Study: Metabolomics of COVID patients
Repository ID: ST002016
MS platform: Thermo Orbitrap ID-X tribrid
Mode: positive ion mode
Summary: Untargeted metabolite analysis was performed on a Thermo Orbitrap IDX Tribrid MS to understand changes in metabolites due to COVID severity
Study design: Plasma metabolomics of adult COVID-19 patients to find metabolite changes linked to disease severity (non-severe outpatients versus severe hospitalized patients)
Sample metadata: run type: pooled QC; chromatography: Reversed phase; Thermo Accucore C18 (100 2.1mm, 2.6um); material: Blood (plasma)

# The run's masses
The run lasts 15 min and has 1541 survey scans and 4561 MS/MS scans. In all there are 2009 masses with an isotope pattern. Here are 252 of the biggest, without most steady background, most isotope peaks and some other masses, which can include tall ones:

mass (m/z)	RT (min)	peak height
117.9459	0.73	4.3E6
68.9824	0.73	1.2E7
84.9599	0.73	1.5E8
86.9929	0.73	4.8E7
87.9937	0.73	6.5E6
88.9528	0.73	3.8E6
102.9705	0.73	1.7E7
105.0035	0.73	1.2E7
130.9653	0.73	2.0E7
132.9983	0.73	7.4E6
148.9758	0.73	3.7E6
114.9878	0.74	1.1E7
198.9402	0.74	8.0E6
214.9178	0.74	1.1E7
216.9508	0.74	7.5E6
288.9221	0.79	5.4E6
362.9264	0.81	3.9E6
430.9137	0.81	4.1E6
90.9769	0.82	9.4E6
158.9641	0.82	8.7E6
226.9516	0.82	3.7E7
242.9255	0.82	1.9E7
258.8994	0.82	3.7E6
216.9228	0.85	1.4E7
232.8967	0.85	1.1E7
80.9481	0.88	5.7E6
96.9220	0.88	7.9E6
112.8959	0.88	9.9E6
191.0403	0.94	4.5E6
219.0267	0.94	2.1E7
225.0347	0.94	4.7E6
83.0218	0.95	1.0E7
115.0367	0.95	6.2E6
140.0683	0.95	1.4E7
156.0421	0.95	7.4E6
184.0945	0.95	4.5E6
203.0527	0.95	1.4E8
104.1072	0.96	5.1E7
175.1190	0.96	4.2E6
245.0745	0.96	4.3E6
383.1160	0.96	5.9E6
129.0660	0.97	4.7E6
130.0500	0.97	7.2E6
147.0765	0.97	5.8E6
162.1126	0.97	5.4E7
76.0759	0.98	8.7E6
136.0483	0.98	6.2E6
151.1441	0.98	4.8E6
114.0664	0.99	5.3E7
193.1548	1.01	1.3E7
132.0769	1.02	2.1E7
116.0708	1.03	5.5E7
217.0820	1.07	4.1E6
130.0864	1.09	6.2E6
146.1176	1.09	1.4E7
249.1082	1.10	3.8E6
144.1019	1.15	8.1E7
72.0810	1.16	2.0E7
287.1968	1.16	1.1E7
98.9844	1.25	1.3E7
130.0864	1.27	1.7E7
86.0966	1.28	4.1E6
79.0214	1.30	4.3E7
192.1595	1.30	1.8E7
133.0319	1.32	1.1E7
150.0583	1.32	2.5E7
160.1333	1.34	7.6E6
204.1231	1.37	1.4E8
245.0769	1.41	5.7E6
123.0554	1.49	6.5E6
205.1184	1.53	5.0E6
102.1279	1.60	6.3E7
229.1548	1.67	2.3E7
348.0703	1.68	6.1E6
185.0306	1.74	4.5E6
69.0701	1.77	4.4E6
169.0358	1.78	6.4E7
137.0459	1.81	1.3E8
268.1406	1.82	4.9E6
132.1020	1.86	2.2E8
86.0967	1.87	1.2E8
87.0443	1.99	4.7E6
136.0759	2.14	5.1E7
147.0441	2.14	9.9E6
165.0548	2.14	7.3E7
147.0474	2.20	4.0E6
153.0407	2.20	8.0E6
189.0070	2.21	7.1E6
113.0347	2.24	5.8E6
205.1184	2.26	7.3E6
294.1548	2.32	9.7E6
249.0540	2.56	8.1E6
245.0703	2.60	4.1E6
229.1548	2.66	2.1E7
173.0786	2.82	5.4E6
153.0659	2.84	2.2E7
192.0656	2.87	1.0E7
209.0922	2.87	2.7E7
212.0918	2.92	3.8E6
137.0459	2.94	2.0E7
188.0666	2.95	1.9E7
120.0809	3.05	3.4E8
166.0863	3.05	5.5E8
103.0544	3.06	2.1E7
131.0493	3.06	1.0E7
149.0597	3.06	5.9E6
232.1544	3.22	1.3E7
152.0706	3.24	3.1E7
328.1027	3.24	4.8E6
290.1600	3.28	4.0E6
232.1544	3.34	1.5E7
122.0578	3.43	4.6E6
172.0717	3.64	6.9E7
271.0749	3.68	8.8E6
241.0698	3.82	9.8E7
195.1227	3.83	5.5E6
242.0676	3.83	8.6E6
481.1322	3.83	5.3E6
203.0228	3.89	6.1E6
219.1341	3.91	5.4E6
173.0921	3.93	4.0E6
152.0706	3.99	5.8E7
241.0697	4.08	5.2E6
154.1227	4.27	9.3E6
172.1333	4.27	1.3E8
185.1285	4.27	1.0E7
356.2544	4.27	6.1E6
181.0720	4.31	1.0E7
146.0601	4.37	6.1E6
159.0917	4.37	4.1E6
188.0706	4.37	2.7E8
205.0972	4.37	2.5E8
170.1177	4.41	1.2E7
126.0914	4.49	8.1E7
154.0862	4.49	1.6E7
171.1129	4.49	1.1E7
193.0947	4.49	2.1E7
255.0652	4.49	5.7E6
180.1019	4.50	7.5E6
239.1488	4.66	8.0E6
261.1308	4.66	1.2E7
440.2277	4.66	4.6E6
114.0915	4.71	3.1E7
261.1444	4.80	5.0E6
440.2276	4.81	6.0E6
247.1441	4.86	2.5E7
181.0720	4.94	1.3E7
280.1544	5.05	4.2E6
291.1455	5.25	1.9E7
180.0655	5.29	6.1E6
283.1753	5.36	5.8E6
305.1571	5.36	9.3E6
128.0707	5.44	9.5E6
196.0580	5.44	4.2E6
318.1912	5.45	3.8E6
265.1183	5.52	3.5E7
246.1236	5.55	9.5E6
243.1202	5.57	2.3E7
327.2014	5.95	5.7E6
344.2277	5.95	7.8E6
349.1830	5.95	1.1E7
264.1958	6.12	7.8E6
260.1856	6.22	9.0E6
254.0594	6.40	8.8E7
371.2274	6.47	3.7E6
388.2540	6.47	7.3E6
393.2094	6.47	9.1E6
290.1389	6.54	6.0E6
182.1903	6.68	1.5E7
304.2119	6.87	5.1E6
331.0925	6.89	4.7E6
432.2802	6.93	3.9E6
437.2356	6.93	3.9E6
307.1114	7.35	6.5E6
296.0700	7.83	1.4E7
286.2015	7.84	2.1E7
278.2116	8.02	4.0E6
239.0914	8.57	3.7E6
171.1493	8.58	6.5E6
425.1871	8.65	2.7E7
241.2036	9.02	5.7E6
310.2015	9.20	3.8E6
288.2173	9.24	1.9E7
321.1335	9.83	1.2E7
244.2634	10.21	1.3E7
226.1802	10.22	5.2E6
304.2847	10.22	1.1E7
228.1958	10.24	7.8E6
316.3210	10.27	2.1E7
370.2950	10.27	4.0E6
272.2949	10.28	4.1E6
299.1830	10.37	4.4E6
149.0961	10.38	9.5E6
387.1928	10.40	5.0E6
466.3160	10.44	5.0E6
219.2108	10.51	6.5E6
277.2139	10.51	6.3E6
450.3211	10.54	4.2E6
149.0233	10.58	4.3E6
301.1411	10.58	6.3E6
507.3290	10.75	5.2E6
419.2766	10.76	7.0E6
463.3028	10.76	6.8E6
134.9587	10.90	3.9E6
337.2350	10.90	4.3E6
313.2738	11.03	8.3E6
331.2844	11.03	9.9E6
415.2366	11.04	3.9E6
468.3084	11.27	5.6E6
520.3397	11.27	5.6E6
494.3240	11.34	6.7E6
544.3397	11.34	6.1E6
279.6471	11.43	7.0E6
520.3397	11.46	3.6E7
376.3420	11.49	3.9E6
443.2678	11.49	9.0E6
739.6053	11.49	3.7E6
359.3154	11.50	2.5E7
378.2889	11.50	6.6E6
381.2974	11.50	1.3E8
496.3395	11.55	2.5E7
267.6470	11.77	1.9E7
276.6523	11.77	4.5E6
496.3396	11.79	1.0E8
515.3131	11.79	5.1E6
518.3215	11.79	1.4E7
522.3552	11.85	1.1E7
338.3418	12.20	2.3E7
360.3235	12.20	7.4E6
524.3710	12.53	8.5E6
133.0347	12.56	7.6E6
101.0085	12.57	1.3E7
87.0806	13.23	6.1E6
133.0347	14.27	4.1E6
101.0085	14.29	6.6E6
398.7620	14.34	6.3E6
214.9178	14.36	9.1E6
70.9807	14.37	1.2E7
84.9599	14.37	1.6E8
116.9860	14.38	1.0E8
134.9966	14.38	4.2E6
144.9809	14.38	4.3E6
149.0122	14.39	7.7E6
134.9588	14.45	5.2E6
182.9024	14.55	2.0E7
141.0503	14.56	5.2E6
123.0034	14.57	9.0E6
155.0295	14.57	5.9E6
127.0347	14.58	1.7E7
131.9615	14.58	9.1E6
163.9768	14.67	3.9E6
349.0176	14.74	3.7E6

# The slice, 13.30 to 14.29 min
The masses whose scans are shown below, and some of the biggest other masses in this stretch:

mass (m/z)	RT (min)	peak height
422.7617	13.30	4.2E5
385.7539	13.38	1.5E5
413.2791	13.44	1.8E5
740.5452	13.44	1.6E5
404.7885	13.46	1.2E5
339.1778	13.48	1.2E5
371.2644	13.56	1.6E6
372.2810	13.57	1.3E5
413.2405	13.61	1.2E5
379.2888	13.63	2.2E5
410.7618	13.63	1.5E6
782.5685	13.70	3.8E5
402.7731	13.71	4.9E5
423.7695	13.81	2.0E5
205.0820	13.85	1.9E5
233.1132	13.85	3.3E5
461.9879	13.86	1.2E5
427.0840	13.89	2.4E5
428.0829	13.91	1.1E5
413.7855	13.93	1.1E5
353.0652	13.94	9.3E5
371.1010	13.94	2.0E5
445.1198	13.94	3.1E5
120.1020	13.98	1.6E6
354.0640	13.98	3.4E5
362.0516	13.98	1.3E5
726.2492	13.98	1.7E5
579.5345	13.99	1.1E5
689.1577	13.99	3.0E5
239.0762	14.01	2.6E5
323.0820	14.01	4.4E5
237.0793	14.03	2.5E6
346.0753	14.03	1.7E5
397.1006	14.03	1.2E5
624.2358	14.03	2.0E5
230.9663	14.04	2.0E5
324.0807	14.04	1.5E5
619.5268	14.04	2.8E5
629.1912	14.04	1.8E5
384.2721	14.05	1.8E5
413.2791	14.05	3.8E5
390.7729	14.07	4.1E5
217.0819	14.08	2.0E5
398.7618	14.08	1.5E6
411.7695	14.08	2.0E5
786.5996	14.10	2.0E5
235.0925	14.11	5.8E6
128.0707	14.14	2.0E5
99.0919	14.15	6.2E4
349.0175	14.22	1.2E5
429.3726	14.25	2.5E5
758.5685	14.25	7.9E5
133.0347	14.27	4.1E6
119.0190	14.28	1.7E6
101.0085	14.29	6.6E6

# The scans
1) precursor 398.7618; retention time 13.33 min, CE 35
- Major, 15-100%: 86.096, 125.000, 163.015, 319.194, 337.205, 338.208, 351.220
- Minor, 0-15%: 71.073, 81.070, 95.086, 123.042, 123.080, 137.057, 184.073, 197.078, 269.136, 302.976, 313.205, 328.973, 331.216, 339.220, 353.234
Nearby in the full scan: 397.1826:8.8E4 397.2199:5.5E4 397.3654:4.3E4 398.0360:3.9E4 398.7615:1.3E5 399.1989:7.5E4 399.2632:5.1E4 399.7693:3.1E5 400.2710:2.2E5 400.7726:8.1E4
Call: By mass alone: 95.086 C7H11+, 86.096 C5H12N+. The spectrum may be mixed.

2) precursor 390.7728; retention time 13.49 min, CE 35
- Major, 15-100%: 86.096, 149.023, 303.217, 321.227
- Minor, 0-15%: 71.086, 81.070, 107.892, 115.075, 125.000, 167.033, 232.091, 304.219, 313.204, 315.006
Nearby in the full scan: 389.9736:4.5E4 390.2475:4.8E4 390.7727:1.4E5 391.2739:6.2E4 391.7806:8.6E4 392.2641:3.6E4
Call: By mass alone: 149.023 C8H5O3+, 115.075 C6H11O2+, 86.096 C5H12N+, 81.070 C6H9+, 71.086 C5H11+. Often a marker: 149.023 (phthalate), 86.096 (leucine or isoleucine immonium); isomers are possible.

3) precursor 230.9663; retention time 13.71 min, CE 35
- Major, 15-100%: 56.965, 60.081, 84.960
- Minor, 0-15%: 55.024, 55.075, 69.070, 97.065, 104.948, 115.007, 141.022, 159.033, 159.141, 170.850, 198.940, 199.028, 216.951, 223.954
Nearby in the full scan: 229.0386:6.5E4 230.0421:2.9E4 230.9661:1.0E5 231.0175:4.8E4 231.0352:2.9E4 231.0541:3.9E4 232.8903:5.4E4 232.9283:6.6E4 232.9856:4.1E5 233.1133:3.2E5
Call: Unassigned. The spectrum may be mixed.

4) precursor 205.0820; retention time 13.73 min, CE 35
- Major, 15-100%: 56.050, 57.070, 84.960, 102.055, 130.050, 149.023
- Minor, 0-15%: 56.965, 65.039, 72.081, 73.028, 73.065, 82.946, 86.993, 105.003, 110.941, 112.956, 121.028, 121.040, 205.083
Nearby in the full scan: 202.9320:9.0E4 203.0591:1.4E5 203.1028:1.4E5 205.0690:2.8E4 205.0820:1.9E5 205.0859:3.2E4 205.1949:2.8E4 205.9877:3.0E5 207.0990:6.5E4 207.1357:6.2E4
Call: C7H13N2O5+; most likely C7H12N2O5 as [M+H]+. No structure assigned. Estimated probability 0.89.
Peaks: m/z 205.083 precursor; m/z 130.050 C5H8NO3+; m/z 121.040 C6H5N2O+; m/z 102.055 C4H8NO2+; m/z 73.065 C4H9O+; m/z 73.028 C3H5O2+; m/z 72.081 C4H10N+; m/z 65.039 C5H5+; m/z 57.070 C4H9+; m/z 56.050 C3H6N+
Chance of each structure for C7H12N2O5 [M+H]+: O=CN(CCNCC(=O)O)CC(=O)O (in silico), p=18%; glycyl-glutamate, NCC(=O)NC(CCC(=O)O)C(=O)O, p=4%; something else, p=78%

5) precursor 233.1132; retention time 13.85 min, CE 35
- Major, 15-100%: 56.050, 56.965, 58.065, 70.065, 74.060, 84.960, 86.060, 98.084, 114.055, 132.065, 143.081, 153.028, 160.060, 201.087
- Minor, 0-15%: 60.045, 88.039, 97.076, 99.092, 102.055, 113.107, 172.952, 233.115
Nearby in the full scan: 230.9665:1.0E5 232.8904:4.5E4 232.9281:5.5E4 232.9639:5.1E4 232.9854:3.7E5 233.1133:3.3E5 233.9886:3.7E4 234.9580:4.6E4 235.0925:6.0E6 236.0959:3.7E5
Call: Tentative composition C9H17N2O5+. Estimated probability 0.78. The spectrum may be mixed.
Peaks: m/z 233.115 precursor; m/z 201.087 C8H13N2O4+; m/z 160.060 C6H10NO4+; m/z 143.081 C6H11N2O2+; m/z 132.065 C5H10NO3+; m/z 114.055 C5H8NO2+; m/z 113.107 C6H13N2+; m/z 102.055 C4H8NO2+; m/z 99.092 C5H11N2+; m/z 97.076 C5H9N2+; m/z 88.039 C3H6NO2+; m/z 86.060 C4H8NO+; m/z 74.060 C3H8NO+; m/z 70.065 C4H8N+; m/z 60.045 C2H6NO+; m/z 58.065 C3H8N+; m/z 56.050 C3H6N+

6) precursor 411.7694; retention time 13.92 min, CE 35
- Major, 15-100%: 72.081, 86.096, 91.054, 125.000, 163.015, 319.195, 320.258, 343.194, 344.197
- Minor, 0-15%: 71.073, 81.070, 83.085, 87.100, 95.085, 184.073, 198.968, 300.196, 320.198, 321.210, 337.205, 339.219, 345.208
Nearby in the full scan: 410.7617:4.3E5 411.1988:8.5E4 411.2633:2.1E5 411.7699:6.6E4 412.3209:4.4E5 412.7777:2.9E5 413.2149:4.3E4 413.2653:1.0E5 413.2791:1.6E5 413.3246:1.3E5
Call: By mass alone: 95.085 C7H11+, 91.054 C7H7+, 86.096 C5H12N+, 83.085 C6H11+, 72.081 C4H10N+. Often a marker: 91.054 (benzyl or tropylium); isomers are possible. The spectrum may be mixed.

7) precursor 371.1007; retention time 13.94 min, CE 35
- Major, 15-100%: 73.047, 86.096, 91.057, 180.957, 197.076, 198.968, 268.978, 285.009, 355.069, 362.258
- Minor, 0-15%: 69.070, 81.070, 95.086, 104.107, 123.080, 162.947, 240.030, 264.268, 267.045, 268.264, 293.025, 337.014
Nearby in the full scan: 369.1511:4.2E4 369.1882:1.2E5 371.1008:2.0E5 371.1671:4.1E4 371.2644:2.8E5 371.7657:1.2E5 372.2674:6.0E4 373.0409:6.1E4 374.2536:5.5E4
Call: By mass alone: 123.080 C8H11O+, 104.107 C5H14NO+, 95.086 C7H11+, 86.096 C5H12N+, 81.070 C6H9+, 69.070 C5H9+. The spectrum may be mixed.

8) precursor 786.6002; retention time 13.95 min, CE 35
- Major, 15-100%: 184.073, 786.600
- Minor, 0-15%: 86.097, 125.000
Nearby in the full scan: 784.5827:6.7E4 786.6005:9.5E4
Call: [M+H]+ of PC 36:2, C44H84NO8P (rule-based lipid annotation).
Peaks: m/z 786.600 precursor; m/z 184.073 C5H15NO4P+; m/z 125.000 C2H6O4P+; m/z 86.097 C5H12N+

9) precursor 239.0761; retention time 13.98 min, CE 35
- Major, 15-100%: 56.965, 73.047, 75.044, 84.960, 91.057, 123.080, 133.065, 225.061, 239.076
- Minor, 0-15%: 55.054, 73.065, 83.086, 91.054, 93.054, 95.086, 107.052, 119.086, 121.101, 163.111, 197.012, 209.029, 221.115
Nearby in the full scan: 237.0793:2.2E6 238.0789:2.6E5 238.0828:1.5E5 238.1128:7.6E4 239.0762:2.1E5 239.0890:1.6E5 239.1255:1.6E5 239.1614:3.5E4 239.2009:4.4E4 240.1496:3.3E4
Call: By mass alone: 93.054 C3H9O3+, 75.044 C3H7O2+, 73.065 C4H9O+. The spectrum may be mixed.

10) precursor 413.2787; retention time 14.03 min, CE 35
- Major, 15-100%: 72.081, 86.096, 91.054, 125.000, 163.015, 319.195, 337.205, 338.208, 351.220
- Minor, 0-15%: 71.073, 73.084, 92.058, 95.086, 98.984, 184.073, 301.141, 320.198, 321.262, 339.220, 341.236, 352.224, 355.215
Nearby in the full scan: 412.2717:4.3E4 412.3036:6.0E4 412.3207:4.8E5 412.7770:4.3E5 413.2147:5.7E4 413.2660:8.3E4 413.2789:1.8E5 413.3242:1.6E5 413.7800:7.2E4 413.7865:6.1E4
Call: By mass alone: 91.054 C7H7+, 86.096 C5H12N+, 72.081 C4H10N+. Often a marker: 91.054 (benzyl or tropylium); isomers are possible. The spectrum may be mixed.

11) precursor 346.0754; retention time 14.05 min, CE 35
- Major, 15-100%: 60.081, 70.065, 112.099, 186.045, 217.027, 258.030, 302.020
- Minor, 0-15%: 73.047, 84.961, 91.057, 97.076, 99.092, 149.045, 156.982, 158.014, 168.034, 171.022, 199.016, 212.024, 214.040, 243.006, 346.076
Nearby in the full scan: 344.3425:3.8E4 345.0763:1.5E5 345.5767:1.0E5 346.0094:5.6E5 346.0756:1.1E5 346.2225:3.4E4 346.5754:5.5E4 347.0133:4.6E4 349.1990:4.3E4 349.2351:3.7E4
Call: By mass alone: 149.045 C5H9O5+, 99.092 C5H11N2+, 97.076 C5H9N2+, 70.065 C4H8N+, 60.081 C3H10N+. Often a marker: 70.065 (proline immonium); isomers are possible. The spectrum may be mixed.

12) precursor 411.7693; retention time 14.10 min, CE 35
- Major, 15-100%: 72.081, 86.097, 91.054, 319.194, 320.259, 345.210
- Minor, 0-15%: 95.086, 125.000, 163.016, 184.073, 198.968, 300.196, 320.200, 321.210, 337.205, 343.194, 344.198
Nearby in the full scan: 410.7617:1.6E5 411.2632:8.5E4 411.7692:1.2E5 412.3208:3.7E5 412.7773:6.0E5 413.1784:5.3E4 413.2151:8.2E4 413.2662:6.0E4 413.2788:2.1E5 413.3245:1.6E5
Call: By mass alone: 95.086 C7H11+, 91.054 C7H7+, 86.097 C5H12N+, 72.081 C4H10N+. Often a marker: 91.054 (benzyl or tropylium); isomers are possible. The spectrum may be mixed.

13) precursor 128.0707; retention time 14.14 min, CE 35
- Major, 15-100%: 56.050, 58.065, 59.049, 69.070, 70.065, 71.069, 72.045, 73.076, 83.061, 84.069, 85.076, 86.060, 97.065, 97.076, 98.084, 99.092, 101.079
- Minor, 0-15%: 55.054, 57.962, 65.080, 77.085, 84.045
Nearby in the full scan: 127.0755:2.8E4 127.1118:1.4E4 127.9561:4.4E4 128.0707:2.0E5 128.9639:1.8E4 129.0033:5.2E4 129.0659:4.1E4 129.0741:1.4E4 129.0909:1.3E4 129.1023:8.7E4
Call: C6H10NO2+; most likely C6H9NO2 as [M+H]+. No structure assigned. Much of the strong signal is not assigned to this ion.

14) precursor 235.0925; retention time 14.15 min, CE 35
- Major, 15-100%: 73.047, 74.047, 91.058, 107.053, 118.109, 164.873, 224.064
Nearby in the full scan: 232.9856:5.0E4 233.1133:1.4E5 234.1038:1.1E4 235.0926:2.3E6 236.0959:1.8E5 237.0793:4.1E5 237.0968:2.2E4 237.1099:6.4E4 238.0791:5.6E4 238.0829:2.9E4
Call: Tentative composition C8H15N2O6+. A better scan would help confirm this. Much of the strong signal is not assigned to this ion.

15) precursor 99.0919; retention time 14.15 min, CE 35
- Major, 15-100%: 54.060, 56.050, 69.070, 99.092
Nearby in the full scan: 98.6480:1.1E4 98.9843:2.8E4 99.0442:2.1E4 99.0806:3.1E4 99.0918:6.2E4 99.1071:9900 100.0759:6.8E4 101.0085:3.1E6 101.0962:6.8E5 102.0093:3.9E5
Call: Tentative composition C5H11N2+. Estimated probability 0.81. The spectrum may be mixed.
Peaks: m/z 99.092 precursor; m/z 56.050 C3H6N+

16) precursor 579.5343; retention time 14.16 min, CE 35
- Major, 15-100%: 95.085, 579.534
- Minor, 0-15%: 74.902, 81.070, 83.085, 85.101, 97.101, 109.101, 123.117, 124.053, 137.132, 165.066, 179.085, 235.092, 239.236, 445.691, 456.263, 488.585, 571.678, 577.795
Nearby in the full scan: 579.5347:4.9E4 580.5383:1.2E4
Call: C37H71O4+; most likely C37H72O5 as [M+H-H2O]+. No structure assigned. Estimated probability 0.84.
Peaks: m/z 579.534 precursor; m/z 137.132 C10H17+; m/z 123.117 C9H15+; m/z 109.101 C8H13+; m/z 97.101 C7H13+; m/z 95.085 C7H11+; m/z 85.101 C6H13+; m/z 83.085 C6H11+; m/z 81.070 C6H9+

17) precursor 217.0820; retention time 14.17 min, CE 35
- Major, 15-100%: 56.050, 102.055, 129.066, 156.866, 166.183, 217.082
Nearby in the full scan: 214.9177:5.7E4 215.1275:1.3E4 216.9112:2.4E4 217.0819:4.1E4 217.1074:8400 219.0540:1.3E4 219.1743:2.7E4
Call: Tentative composition C8H13N2O5+. Estimated probability 0.83. Class: Carboxylic acids and derivatives.
Peaks: m/z 217.082 precursor; m/z 129.066 C5H9N2O2+; m/z 102.055 C4H8NO2+; m/z 56.050 C3H6N+
Chance of each structure for C8H12N2O5 [M+H]+: 8-Hydroxyalanylclavam, NC(C(=O)O)C(O)C1CN2C(=O)CC2O1, p=27%; 2-[5-(1-hydroxyethyl)-3,6-dioxopiperazin-2-yl]acetic acid, CC(O)C1NC(=O)C(CC(=O)O)NC1=O, p=8%; NCCC1NC(=O)COC(=O)COC1=O (in silico), p=3%; something else, p=62%

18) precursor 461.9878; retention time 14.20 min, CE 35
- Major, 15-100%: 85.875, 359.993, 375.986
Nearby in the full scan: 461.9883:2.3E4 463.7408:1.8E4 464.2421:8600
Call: Likely inorganic or metal-containing ion. A better scan would help confirm this. Estimated probability 0.78.

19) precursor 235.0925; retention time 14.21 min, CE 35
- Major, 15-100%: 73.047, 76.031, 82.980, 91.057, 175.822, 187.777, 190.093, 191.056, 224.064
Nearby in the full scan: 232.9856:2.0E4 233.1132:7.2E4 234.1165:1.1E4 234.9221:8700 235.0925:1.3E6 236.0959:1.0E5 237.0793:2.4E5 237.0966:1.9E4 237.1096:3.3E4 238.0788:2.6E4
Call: Tentative composition C8H15N2O6+. A better scan would help confirm this. Much of the strong signal is not assigned to this ion.

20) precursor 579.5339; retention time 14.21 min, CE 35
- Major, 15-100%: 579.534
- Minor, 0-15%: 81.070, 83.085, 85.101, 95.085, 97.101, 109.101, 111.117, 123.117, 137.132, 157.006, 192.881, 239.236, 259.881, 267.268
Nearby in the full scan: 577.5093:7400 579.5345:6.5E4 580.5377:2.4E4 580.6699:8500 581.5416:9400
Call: C37H71O4+; most likely C37H72O5 as [M+H-H2O]+. No structure assigned. Estimated probability 0.87.
Peaks: m/z 579.534 precursor; m/z 267.268 C18H35O+; m/z 239.236 C16H31O+; m/z 137.132 C10H17+; m/z 123.117 C9H15+; m/z 111.117 C8H15+; m/z 109.101 C8H13+; m/z 97.101 C7H13+; m/z 95.085 C7H11+; m/z 85.101 C6H13+; m/z 83.085 C6H11+; m/z 81.070 C6H9+

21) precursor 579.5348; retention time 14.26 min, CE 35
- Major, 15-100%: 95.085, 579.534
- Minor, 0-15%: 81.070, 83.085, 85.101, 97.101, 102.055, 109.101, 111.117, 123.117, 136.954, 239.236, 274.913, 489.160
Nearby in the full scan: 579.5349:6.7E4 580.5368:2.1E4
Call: Composition C37H71O4+; not identified further. Estimated probability 0.99.
Peaks: m/z 579.534 precursor; m/z 239.236 C16H31O+; m/z 123.117 C9H15+; m/z 111.117 C8H15+; m/z 109.101 C8H13+; m/z 97.101 C7H13+; m/z 95.085 C7H11+; m/z 85.101 C6H13+; m/z 83.085 C6H11+; m/z 81.070 C6H9+

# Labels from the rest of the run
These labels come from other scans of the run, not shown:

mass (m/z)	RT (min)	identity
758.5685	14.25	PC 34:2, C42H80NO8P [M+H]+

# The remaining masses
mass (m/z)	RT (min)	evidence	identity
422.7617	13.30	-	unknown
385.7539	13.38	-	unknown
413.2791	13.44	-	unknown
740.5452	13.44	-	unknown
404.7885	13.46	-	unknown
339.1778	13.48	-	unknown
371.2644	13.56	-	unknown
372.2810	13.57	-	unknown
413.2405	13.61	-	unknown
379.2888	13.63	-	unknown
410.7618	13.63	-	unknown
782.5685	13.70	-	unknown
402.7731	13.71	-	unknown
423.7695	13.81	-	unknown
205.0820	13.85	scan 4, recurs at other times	probably C7H12N2O5 [M+H]+ (perhaps background, or a peak's tail)
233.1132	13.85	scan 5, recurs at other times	tentatively C9H17N2O5+ (the spectrum may be mixed) (perhaps background, or a peak's tail)
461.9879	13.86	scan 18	probably an inorganic or metal-containing ion
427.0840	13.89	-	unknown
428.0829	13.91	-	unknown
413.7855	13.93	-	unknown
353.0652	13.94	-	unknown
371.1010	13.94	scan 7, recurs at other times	unknown (perhaps background, or a peak's tail)
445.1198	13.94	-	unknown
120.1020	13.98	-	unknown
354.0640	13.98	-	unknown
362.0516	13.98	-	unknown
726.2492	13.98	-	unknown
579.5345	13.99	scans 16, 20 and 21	probably C37H72O5 [M+H-H2O]+
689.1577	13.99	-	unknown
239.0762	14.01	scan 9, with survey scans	probably an isotope peak of 237.0793
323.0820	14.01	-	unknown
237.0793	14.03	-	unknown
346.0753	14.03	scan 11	unknown
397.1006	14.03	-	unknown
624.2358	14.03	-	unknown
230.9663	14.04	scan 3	unknown
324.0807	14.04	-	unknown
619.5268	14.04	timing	probably [M+Na]+ of the molecule that gives 579.5345 (C37H72O5)
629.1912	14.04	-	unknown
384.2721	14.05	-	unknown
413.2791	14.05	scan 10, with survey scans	probably an isotope peak of 412.7773
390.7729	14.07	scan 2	unknown
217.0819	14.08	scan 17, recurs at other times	tentatively C8H13N2O5+ (perhaps background, or a peak's tail)
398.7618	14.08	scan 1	unknown
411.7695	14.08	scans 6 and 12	unknown
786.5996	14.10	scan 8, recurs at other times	PC 36:2, C44H84NO8P [M+H]+ (perhaps background, or a peak's tail)
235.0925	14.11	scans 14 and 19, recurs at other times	tentatively C8H15N2O6+ (the spectrum may be mixed) (perhaps background, or a peak's tail)
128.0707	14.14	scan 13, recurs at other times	probably C6H9NO2 [M+H]+ (the spectrum may be mixed) (perhaps background, or a peak's tail)
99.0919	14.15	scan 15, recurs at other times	tentatively C5H11N2+ (the spectrum may be mixed) (perhaps background, or a peak's tail)
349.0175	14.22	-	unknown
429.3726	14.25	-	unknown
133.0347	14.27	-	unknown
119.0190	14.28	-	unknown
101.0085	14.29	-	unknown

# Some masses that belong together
- At 13.99 min, 2 masses probably come from one molecule, C37H72O5: 579.5345 [M+H-H2O]+ and 619.5268 [M+Na]+.